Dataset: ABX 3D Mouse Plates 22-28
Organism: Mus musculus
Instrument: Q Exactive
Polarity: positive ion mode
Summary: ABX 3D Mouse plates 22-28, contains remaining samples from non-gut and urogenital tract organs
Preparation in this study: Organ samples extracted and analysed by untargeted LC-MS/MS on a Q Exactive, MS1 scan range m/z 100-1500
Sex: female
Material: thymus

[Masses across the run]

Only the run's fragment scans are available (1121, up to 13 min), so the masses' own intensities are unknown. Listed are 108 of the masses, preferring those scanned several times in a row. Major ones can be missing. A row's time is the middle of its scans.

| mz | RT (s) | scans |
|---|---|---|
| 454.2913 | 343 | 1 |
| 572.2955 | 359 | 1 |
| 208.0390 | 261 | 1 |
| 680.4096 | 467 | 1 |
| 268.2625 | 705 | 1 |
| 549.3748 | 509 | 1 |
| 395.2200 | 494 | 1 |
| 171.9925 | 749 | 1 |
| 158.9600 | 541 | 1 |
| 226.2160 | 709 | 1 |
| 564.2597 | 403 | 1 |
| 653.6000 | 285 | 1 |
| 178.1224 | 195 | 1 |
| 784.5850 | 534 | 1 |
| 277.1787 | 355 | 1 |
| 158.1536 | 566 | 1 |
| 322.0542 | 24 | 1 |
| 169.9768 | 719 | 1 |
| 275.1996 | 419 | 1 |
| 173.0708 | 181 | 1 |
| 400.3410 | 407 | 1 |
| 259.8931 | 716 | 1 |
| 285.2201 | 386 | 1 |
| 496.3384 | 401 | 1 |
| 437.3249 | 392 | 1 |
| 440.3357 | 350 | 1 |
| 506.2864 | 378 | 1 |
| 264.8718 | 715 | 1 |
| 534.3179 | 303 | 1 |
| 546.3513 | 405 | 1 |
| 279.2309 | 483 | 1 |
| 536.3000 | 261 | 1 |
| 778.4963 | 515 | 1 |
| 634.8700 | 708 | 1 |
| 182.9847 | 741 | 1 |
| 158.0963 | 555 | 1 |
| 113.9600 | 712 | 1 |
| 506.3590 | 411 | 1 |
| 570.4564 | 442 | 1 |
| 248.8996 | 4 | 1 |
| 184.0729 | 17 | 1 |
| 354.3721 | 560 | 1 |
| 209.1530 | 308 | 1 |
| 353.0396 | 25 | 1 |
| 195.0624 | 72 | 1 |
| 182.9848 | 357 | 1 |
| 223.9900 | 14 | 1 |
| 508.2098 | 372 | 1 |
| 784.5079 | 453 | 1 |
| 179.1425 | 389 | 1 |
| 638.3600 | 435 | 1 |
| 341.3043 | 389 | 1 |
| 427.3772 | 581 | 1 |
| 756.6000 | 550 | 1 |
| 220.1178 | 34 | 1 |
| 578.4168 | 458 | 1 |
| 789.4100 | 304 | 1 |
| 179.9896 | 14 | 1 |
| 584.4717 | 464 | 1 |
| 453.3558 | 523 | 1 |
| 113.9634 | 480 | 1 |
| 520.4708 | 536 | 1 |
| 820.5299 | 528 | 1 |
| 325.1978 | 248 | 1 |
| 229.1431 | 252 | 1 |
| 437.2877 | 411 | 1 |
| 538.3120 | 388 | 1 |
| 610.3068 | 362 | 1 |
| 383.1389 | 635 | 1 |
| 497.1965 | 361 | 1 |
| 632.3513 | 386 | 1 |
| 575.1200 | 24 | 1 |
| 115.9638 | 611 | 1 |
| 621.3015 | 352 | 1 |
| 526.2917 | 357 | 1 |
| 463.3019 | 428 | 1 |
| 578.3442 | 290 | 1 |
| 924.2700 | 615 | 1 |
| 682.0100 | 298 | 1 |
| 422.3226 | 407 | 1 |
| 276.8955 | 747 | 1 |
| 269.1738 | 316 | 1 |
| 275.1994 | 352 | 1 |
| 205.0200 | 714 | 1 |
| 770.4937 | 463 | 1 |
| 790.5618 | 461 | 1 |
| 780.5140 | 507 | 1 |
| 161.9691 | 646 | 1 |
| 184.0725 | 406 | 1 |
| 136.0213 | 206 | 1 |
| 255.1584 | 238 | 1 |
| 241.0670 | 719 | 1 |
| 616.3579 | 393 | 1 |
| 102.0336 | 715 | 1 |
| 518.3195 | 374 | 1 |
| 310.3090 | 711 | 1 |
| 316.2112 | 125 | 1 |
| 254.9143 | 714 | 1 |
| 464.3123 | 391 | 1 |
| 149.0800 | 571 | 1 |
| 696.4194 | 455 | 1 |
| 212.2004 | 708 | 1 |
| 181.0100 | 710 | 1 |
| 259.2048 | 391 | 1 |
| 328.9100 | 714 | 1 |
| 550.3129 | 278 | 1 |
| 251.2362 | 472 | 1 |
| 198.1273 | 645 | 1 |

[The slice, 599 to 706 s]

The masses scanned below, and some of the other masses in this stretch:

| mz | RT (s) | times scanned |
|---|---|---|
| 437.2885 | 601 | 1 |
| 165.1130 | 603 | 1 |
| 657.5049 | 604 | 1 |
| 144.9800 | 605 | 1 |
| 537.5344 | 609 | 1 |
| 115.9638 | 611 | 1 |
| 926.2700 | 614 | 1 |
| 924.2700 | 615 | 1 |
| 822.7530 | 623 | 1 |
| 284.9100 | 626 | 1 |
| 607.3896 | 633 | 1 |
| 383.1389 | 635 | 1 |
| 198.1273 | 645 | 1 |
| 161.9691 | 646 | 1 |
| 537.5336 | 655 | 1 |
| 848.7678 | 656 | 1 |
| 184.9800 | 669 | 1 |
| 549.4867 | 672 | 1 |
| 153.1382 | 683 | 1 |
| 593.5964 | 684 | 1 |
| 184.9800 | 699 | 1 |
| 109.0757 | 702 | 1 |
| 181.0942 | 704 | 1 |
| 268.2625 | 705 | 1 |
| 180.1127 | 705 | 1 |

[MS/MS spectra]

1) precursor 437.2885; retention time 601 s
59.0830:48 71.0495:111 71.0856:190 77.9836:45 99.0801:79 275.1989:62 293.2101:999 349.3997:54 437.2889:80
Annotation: Tentative formulas, best first: C25H41O6+ 0.74. The first would be C25H40O6 as [M+H]+. Assuming C25H41O6+: fragment formulas: 293.2101 C18H29O3+, 99.0801 C6H11O+, 71.0856 C5H11+, 71.0495 C4H7O+.

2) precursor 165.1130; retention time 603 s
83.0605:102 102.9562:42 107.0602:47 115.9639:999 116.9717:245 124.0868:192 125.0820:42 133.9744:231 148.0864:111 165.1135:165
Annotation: Ion formula probably C8H13N4+. This scan alone may not settle the call. Much of the strong signal is not assigned to this ion.

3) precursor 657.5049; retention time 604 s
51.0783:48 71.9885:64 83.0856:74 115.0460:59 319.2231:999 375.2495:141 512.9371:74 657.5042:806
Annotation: Ion formula probably C39H70NaO6+. (p = 0.85).
Peak assignments:
- 657.5042: precursor
- 375.2495: C21H36NaO4+
- 319.2231: C18H32NaO3+
- 83.0856: C6H11+

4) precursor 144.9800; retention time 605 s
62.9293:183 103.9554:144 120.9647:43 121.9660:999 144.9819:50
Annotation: Likely inorganic or metal-containing ion. (p = 0.80)

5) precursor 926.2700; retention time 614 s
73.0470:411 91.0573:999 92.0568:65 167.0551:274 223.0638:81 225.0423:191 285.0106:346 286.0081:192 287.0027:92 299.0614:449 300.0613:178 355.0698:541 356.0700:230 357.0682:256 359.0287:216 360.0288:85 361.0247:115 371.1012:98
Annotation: Likely siloxane background ion. (p = 0.95)

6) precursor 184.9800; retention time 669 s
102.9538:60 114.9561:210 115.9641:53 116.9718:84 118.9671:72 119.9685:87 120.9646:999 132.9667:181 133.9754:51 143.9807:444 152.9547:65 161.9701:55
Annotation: Likely inorganic or metal-containing ion. (p = 0.80)

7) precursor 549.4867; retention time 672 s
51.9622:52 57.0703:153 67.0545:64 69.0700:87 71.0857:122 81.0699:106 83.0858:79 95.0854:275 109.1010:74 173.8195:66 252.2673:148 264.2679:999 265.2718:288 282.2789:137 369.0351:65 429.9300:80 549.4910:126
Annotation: Ion formula probably C35H65O4+. This scan alone may not settle the call. Much of the strong signal is not assigned to this ion.

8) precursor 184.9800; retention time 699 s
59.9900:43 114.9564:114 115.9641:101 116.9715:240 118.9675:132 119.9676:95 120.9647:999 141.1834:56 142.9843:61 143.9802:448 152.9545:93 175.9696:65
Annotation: Likely inorganic or metal-containing ion. (p = 0.80)

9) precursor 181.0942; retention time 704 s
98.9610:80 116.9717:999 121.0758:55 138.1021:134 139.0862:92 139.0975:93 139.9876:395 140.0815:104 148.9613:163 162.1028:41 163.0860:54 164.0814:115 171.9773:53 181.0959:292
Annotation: Ion formula probably C7H14N2NaO2+. Much of the strong signal is not assigned to this ion.

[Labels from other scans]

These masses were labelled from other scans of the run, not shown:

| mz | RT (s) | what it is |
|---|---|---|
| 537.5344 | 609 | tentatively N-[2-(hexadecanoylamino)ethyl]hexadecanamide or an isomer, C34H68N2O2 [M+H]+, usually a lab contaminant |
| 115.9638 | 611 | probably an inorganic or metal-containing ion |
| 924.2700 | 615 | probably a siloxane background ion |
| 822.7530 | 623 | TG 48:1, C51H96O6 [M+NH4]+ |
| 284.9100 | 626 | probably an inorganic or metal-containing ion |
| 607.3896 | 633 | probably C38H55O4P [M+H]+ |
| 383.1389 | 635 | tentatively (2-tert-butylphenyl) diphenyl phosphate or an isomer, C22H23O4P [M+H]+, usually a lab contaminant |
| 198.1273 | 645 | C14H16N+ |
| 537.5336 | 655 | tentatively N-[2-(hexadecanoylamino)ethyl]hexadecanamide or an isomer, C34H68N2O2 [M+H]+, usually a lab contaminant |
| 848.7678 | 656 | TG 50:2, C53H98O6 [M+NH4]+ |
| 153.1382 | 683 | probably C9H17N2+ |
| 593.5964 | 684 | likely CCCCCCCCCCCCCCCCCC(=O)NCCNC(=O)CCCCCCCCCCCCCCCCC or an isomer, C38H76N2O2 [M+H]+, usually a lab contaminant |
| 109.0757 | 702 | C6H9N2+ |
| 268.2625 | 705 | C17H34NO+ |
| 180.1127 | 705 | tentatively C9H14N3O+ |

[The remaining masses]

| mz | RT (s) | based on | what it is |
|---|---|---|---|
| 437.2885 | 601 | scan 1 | unknown |
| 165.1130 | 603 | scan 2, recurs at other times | tentatively C8H13N4+ (the spectrum may be mixed) (perhaps background, or a peak's tail) |
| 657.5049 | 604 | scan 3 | tentatively C39H70NaO6+ |
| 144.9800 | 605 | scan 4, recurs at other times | probably an inorganic or metal-containing ion (perhaps background, or a peak's tail) |
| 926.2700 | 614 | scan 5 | probably a siloxane background ion |
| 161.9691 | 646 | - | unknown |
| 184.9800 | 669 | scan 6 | probably an inorganic or metal-containing ion |
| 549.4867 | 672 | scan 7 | tentatively C35H65O4+ (the spectrum may be mixed) |
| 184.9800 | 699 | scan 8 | probably an inorganic or metal-containing ion |
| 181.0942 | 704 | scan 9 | tentatively C7H14N2NaO2+ (the spectrum may be mixed) |